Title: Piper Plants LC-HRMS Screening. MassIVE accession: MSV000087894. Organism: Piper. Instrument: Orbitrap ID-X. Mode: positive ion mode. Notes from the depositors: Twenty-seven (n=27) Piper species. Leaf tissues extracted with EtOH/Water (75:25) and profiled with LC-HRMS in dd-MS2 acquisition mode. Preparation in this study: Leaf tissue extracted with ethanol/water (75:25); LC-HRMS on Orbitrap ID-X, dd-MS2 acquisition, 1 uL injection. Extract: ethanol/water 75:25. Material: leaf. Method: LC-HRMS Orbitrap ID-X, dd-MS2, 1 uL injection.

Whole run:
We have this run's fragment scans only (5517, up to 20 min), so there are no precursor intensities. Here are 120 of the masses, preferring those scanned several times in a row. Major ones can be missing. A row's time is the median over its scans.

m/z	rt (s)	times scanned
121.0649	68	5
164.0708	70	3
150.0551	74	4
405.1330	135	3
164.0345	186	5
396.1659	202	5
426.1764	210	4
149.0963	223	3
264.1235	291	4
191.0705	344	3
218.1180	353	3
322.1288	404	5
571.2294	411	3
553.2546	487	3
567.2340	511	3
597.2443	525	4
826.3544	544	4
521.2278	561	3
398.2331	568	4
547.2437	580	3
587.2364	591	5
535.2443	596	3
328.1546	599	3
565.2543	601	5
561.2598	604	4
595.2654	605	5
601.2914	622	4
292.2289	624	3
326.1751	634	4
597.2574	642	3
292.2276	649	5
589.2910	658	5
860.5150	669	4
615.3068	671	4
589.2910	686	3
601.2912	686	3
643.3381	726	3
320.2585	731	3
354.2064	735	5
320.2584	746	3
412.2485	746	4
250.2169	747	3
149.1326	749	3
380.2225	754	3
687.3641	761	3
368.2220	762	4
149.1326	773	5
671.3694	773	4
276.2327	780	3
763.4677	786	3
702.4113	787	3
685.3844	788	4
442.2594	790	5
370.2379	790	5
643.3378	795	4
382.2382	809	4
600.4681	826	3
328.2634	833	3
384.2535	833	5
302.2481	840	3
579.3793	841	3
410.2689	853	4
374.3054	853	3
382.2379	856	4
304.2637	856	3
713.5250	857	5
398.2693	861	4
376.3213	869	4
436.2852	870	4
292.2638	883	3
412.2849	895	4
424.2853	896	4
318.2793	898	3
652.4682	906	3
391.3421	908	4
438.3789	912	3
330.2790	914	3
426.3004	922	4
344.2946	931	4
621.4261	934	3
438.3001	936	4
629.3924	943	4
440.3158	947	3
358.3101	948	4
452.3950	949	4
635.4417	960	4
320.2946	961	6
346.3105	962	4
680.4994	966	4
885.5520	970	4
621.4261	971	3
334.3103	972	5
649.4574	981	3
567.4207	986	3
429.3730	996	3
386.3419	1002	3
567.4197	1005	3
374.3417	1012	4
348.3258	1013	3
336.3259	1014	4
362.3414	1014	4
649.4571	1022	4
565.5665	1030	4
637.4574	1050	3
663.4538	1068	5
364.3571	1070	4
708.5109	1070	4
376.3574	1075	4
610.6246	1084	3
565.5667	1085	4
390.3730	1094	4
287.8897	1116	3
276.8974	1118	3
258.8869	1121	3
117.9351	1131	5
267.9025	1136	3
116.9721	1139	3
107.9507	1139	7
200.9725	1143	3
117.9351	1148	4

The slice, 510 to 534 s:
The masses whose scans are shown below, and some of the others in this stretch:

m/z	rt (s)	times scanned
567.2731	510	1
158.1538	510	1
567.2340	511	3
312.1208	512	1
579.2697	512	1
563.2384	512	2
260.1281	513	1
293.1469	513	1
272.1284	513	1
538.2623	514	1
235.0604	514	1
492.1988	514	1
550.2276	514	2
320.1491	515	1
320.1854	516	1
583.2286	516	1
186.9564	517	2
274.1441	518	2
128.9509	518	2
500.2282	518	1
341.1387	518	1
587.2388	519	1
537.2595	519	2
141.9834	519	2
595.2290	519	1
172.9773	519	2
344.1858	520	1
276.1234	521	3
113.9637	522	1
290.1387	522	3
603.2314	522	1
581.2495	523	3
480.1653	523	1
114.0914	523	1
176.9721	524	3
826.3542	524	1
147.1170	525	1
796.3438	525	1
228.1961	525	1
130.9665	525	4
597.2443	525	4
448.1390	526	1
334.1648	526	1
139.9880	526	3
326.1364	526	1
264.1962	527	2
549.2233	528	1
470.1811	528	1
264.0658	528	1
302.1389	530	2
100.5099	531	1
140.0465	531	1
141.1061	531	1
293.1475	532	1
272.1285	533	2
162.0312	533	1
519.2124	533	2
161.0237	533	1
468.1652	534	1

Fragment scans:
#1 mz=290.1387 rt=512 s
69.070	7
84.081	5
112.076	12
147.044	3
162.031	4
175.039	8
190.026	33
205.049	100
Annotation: The ion is C16H20NO4+.
Peak assignments: 69.070 C5H9+; 84.081 C5H10N+; 112.076 C6H10NO+; 175.039 C10H7O3+; 190.026 C10H6O4+•; 205.049 C11H9O4+

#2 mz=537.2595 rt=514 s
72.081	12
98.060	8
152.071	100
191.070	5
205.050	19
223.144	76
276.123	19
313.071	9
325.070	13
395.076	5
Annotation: Fragments with one fitting formula: 152.071 C8H10NO2+, 98.060 C5H8NO+, 72.081 C4H10N+. Formula candidates: C30H37N2O7+ 0.26.

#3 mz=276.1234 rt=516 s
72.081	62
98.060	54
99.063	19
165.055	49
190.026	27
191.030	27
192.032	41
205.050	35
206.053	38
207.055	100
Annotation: The ion is C15H18NO4+. May be an in-source fragment.

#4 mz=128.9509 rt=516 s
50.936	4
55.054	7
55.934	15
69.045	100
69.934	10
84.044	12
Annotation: Reads as inorganic or metal-containing ion. This scan alone may not settle the call.

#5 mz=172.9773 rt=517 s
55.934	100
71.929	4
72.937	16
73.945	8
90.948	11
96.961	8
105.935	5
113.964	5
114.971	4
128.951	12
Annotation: Reads as inorganic or metal-containing ion.

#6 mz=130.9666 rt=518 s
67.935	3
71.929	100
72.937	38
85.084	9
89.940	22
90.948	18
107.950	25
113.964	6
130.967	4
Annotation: Reads as inorganic or metal-containing ion.

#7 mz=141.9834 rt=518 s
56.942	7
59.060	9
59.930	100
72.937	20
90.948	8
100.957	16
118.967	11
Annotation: Reads as inorganic or metal-containing ion.

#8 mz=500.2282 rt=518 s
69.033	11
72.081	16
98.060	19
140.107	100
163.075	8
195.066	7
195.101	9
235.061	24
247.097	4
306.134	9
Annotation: Formula only (level 4): ion C27H34NO8+; adduct uncertain.
Peak assignments: 69.033 C4H5O+; 72.081 C4H10N+; 98.060 C5H8NO+; 140.107 C8H14NO+; 163.075 C10H11O2+; 195.066 C10H11O4+; 195.101 C11H15O3+; 235.061 C12H11O5+; 306.134 C16H20NO5+

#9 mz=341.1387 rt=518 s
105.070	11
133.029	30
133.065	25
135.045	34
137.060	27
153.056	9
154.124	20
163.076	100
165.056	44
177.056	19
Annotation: Ion formula probably C20H21O5+. This scan alone may not settle the call.

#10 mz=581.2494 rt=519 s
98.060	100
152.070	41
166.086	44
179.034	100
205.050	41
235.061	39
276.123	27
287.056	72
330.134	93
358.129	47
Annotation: Tentatively COc1cc2c(cc1C1C(C(=O)N3CCCC3)C(c3cc4c(c(OC)c3OC)OCO4)C1C(=O)N1CCCC1)OCO2 or a related isomer (C31H36N2O9, [M+H]+). Likely class: Benzodioxoles.
Peak assignments: 98.060 C5H8NO+; 152.070 C8H10NO2+; 166.086 C9H12NO2+; 179.034 C9H7O4+; 205.050 C11H9O4+; 235.061 C12H11O5+; 276.123 C15H18NO4+; 287.056 C15H11O6+; 330.134 C18H20NO5+; 358.129 C19H20NO6+
Ranked candidates for C31H36N2O9 [M+H]+: 0.39 COc1cc2c(cc1C1C(C(=O)N3CCCC3)C(c3cc4c(c(OC)c3OC)OCO4)C1C(=O)N1CCCC1)OCO2; 0.61 not listed

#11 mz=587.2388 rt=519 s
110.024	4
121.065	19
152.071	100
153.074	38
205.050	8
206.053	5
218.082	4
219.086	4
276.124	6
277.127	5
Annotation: Tentatively COc1ccc(C(=O)COC(=O)C(CCCCN2C(=O)C3C4C=CC(C4)C3C2=O)N2C(=O)C3C4C=CC(C4)C3C2=O)cc1 (C33H34N2O8, [M+H]+).
Peak assignments: 121.065 C8H9O+; 152.071 C8H10NO2+; 205.050 C11H9O4+; 218.082 C12H12NO3+
Ranked candidates for C33H34N2O8 [M+H]+: 0.66 COc1ccc(C(=O)COC(=O)C(CCCCN2C(=O)C3C4C=CC(C4)C3C2=O)N2C(=O)C3C4C=CC(C4)C3C2=O)cc1; 0.34 not listed

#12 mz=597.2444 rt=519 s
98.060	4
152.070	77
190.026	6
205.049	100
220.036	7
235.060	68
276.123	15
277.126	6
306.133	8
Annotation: Fragments with one fitting formula: 152.070 C8H10NO2+. Formula candidates: C31H37N2O10+ 0.19.

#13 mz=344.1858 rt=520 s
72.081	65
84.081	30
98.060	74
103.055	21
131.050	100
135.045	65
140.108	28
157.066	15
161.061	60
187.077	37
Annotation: Ion formula probably C20H26NO4+.
Peak assignments: 72.081 C4H10N+; 84.081 C5H10N+; 98.060 C5H8NO+; 103.055 C8H7+; 131.050 C9H7O+; 135.045 C8H7O2+

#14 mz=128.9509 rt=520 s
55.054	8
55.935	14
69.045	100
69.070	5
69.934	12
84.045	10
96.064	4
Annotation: Ion formula probably C2H3Cl2O2+. The call may need more than this one scan. Some main peaks are unassigned, so the spectrum may be mixed.

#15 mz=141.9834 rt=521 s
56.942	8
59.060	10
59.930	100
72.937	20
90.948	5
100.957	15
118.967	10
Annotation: Reads as inorganic or metal-containing ion.

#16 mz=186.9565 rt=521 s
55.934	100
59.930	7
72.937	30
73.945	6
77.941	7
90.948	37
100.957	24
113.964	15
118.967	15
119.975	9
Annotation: Reads as inorganic or metal-containing ion.

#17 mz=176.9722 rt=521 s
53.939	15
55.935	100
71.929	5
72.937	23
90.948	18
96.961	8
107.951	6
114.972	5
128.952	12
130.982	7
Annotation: Reads as inorganic or metal-containing ion.

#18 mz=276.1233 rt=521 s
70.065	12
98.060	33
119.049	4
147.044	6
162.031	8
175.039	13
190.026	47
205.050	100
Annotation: The ion is C15H18NO4+. May be an in-source fragment.
Peak assignments: 70.065 C4H8N+; 98.060 C5H8NO+; 119.049 C8H7O+; 147.044 C9H7O2+; 175.039 C10H7O3+; 190.026 C10H6O4+•; 205.050 C11H9O4+

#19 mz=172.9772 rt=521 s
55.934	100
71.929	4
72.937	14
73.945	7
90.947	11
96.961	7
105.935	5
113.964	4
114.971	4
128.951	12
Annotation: Reads as inorganic or metal-containing ion.

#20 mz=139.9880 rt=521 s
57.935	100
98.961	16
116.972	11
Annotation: Reads as inorganic or metal-containing ion.

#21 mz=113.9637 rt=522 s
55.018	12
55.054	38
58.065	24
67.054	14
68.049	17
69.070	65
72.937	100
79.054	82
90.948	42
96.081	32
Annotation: Unknown.

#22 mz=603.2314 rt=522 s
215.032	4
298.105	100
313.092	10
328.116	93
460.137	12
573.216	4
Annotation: Elutes with scan 10, and the two masses fit one molecule, C31H36N2O9, as [M+H]+ there and [M+Na]+ here. The ion is then C31H36N2NaO9+.
Peak assignments: 215.032 C10H8NaO4+; 298.105 C15H17NNaO4+; 313.092 C14H17O8+; 328.116 C16H19NNaO5+; 460.137 C24H23NNaO7+
Ranked candidates for C31H36N2O9 [M+Na]+: 0.14 COc1cc2c(cc1C1C(C(=O)N3CCCC3)C(c3cc4c(c(OC)c3OC)OCO4)C1C(=O)N1CCCC1)OCO2; 0.05 COc1cc2c(cc1C1C(C(=O)N3CCCC3)C(c3cc4c(cc3OC)OCO4)C1C(=O)N1CCC(OC)C1)OCO2; 0.81 not listed

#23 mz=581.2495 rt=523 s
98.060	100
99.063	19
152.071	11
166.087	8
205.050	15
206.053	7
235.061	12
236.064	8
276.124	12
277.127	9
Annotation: Tentatively COc1cc2c(cc1C1C(C(=O)N3CCCC3)C(c3cc4c(c(OC)c3OC)OCO4)C1C(=O)N1CCCC1)OCO2 or a related isomer (C31H36N2O9, [M+H]+). Likely class: Benzodioxoles.
Peak assignments: 98.060 C5H8NO+; 152.071 C8H10NO2+; 166.087 C9H12NO2+; 205.050 C11H9O4+; 235.061 C12H11O5+; 277.127 C12H21O7+
Ranked candidates for C31H36N2O9 [M+H]+: 0.26 COc1cc2c(cc1C1C(C(=O)N3CCCC3)C(c3cc4c(c(OC)c3OC)OCO4)C1C(=O)N1CCCC1)OCO2; 0.74 not listed

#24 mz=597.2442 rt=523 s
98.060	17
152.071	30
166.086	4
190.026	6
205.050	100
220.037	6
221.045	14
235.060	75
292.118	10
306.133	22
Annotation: Fragments with one fitting formula: 152.071 C8H10NO2+, 98.060 C5H8NO+. Formula candidates: C31H37N2O10+ 0.17.

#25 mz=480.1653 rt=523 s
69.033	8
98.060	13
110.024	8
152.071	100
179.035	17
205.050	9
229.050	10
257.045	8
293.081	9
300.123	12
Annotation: Fragments with one fitting formula: 152.071 C8H10NO2+, 110.024 C5H4NO2+, 98.060 C5H8NO+, 69.033 C4H5O+.

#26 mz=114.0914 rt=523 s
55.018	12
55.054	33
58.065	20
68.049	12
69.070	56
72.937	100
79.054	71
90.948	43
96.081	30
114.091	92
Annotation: C6H12NO+; most likely C6H11NO as [M+H]+. No structure assigned.
Peak assignments: 55.018 C3H3O+; 55.054 C4H7+; 58.065 C3H8N+; 68.049 C4H6N+; 69.070 C5H9+; 79.054 C6H7+; 96.081 C6H10N+; 114.091 C6H12NO+ (precursor)
Ranked candidates: 0.12 Caprolactam, OC1=NCCCCC1 as [M+H]+; 0.04 Aminocaproic acid, NCCCCCC(=O)O as [M+H-H2O]+; 0.04 Leucine, CC(C)CC(N)C(=O)O as [M+H-H2O]+; 0.03 3-iminohexan-2-one, CCCC(=N)C(C)=O as [M+H]+; 0.77 not listed

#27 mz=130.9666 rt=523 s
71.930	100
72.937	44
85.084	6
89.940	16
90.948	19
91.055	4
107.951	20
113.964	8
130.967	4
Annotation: Reads as inorganic or metal-containing ion.

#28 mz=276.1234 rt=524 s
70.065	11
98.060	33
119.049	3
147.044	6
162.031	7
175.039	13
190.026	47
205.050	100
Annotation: The ion is C15H18NO4+.
Peak assignments: 70.065 C4H8N+; 98.060 C5H8NO+; 147.044 C9H7O2+; 175.039 C10H7O3+; 190.026 C10H6O4+•; 205.050 C11H9O4+

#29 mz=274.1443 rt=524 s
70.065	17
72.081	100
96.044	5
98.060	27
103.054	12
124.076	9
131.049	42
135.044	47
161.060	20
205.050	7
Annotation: The ion is C16H20NO3+.
Peak assignments: 70.065 C4H8N+; 72.081 C4H10N+; 96.044 C5H6NO+; 98.060 C5H8NO+; 103.054 C8H7+; 124.076 C7H10NO+; 131.049 C9H7O+; 135.044 C8H7O2+; 161.060 C10H9O2+
Ranked candidates for C16H19NO3 [M+H]+: 0.13 5-(1,3-benzodioxol-5-yl)-1-pyrrolidin-1-ylpent-4-en-1-one, O=C(CCC=Cc1ccc2c(c1)OCO2)N1CCCC1 (in silico); 0.87 not listed

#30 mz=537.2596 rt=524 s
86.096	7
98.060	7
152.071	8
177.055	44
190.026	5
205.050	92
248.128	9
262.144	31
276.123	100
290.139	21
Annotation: Fragments with one fitting formula: 152.071 C8H10NO2+, 98.060 C5H8NO+, 86.096 C5H12N+. Formula candidates: C30H37N2O7+ 0.41.

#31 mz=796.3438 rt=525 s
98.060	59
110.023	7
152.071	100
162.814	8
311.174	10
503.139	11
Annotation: Fragments with one fitting formula: 152.071 C8H10NO2+, 110.023 C5H4NO2+, 98.060 C5H8NO+.

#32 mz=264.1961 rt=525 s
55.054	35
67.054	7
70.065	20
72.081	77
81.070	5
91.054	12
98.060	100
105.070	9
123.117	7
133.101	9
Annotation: The ion is C16H26NO2+.
Peak assignments: 55.054 C4H7+; 67.054 C5H7+; 70.065 C4H8N+; 72.081 C4H10N+; 81.070 C6H9+; 91.054 C7H7+; 98.060 C5H8NO+; 105.070 C8H9+; 123.117 C9H15+; 133.101 C10H13+

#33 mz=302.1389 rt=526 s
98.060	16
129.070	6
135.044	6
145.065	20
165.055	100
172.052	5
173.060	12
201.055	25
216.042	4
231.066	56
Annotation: Tentatively COc1cc2c(cc1C=CC=CC(=O)N1CCCC1)OCO2 or a related isomer (C17H19NO4, [M+H]+).
Peak assignments: 98.060 C5H8NO+; 129.070 C10H9+; 135.044 C8H7O2+; 145.065 C10H9O+; 165.055 C9H9O3+; 173.060 C11H9O2+; 201.055 C12H9O3+; 231.066 C13H11O4+
Ranked candidates for C17H19NO4 [M+H]+: 0.36 COc1cc2c(cc1C=CC=CC(=O)N1CCCC1)OCO2; 0.64 not listed

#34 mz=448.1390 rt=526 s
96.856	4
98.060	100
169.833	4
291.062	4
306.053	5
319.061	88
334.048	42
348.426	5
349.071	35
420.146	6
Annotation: Formula candidates: C25H22NO7+ 0.72. Under C25H22NO7+: fragment formulas: 420.146 C24H22NO6+, 349.071 C20H13O6+, 319.061 C19H11O5+, 98.060 C5H8NO+.

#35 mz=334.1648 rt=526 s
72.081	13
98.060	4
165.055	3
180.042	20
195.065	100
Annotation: The ion is C18H24NO5+.
Peak assignments: 72.081 C4H10N+; 98.060 C5H8NO+; 180.042 C9H8O4+•; 195.065 C10H11O4+

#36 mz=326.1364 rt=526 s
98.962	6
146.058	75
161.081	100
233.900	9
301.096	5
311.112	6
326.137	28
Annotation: The ion is C17H21NNaO4+.
Peak assignments: 146.058 C7H9NNaO+; 161.081 C7H13O4+; 326.137 C17H21NNaO4+ (precursor)

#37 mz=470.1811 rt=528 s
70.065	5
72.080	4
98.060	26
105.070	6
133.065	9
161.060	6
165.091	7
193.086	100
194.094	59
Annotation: Precursor ion composition C25H28NO8+; no structure assigned.
Peak assignments: 70.065 C4H8N+; 72.080 C4H10N+; 98.060 C5H8NO+; 105.070 C8H9+; 133.065 C9H9O+; 161.060 C10H9O2+; 165.091 C10H13O2+; 193.086 C11H13O3+; 194.094 C11H14O3+•

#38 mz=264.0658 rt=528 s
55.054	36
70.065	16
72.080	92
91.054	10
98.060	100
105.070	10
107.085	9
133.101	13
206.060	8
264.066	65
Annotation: Fragments with one fitting formula: 98.060 C5H8NO+, 72.080 C4H10N+, 70.065 C4H8N+, 55.054 C4H7+. Possible markers: 70.065 (proline immonium). Formula candidates: C16H10NO3+ 0.83.

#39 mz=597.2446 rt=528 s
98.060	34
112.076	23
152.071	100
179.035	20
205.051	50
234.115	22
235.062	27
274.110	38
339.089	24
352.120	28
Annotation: Fragments with one fitting formula: 112.076 C6H10NO+, 98.060 C5H8NO+.

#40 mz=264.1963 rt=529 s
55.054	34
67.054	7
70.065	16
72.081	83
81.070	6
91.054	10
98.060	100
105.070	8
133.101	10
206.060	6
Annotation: C16H26NO2+; most likely C16H25NO2 as [M+H]+. No structure assigned.
Peak assignments: 55.054 C4H7+; 67.054 C5H7+; 70.065 C4H8N+; 72.081 C4H10N+; 81.070 C6H9+; 91.054 C7H7+; 98.060 C5H8NO+; 105.070 C8H9+; 133.101 C10H13+

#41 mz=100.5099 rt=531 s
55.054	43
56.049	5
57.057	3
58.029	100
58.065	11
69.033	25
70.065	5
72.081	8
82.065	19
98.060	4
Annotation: No confident match or formula.

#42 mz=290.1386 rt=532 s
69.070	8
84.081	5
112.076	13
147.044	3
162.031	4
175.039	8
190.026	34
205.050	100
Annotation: The ion is C16H20NO4+.
Peak assignments: 69.070 C5H9+; 84.081 C5H10N+; 112.076 C6H10NO+; 175.039 C10H7O3+; 190.026 C10H6O4+•; 205.050 C11H9O4+

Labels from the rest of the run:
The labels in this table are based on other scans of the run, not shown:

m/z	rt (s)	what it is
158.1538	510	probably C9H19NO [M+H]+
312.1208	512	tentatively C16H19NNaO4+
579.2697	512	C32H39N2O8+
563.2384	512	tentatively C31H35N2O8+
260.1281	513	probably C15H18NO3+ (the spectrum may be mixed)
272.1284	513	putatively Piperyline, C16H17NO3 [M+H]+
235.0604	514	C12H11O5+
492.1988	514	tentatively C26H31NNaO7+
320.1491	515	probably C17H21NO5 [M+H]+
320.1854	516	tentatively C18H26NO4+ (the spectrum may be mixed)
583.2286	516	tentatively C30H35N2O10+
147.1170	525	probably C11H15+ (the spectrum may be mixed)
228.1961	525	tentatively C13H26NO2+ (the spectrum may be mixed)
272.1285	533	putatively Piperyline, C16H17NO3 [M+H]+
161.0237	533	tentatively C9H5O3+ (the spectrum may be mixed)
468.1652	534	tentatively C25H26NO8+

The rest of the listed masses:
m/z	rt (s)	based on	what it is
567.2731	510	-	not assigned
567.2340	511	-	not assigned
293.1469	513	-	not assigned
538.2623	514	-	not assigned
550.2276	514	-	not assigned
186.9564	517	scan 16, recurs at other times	probably an inorganic or metal-containing ion (perhaps background, or a peak's tail)
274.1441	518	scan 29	C16H20NO3+
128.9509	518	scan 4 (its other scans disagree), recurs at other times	probably an inorganic or metal-containing ion (perhaps background, or a peak's tail)
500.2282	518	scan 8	C27H34NO8+
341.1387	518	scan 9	tentatively C20H21O5+
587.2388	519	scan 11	tentatively COc1ccc(C(=O)COC(=O)C(CCCCN2C(=O)C3C4C=CC(C4)C3C2=O)N2C(=O)C3C4C=CC(C4)C3C2=O)cc1, C33H34N2O8 [M+H]+
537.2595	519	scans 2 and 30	not assigned
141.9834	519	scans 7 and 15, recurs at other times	probably an inorganic or metal-containing ion (perhaps background, or a peak's tail)
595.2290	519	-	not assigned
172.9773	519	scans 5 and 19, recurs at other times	probably an inorganic or metal-containing ion (perhaps background, or a peak's tail)
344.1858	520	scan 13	tentatively C20H26NO4+
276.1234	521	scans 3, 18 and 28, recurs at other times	probably C15H18NO4+ (perhaps background, or a peak's tail)
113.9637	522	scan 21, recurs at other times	not assigned (perhaps background, or a peak's tail)
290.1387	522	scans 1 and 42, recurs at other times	C16H20NO4+ (perhaps background, or a peak's tail)
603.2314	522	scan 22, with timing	probably [M+Na]+ of the molecule that gives 581.2495 (C31H36N2O9)
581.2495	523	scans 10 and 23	tentatively COc1cc2c(cc1C1C(C(=O)N3CCCC3)C(c3cc4c(c(OC)c3OC)OCO4)C1C(=O)N1CCCC1)OCO2 or an isomer, C31H36N2O9 [M+H]+
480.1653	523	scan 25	not assigned
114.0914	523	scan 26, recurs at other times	probably C6H11NO [M+H]+ (perhaps background, or a peak's tail)
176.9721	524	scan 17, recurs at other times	probably an inorganic or metal-containing ion (perhaps background, or a peak's tail)
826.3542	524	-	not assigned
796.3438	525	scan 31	not assigned
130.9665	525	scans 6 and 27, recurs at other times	probably an inorganic or metal-containing ion (perhaps background, or a peak's tail)
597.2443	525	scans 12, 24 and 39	not assigned
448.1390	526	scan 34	not assigned
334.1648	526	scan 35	C18H24NO5+
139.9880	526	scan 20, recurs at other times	probably an inorganic or metal-containing ion (perhaps background, or a peak's tail)
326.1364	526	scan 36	C17H21NNaO4+
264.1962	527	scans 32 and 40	probably C16H25NO2 [M+H]+
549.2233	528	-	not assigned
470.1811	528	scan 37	C25H28NO8+
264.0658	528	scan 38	not assigned
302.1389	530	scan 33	tentatively COc1cc2c(cc1C=CC=CC(=O)N1CCCC1)OCO2 or an isomer, C17H19NO4 [M+H]+
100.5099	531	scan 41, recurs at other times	not assigned (perhaps background, or a peak's tail)
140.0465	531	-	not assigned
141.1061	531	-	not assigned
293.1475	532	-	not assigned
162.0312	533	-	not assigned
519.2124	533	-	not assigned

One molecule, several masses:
- At 523 s, 2 masses probably come from one molecule, tentatively COc1cc2c(cc1C1C(C(=O)N3CCCC3)C(c3cc4c(c(OC)c3OC)OCO4)C1C(=O)N1CCCC1)OCO2 or an isomer (C31H36N2O9): 581.2495 [M+H]+ and 603.2314 [M+Na]+.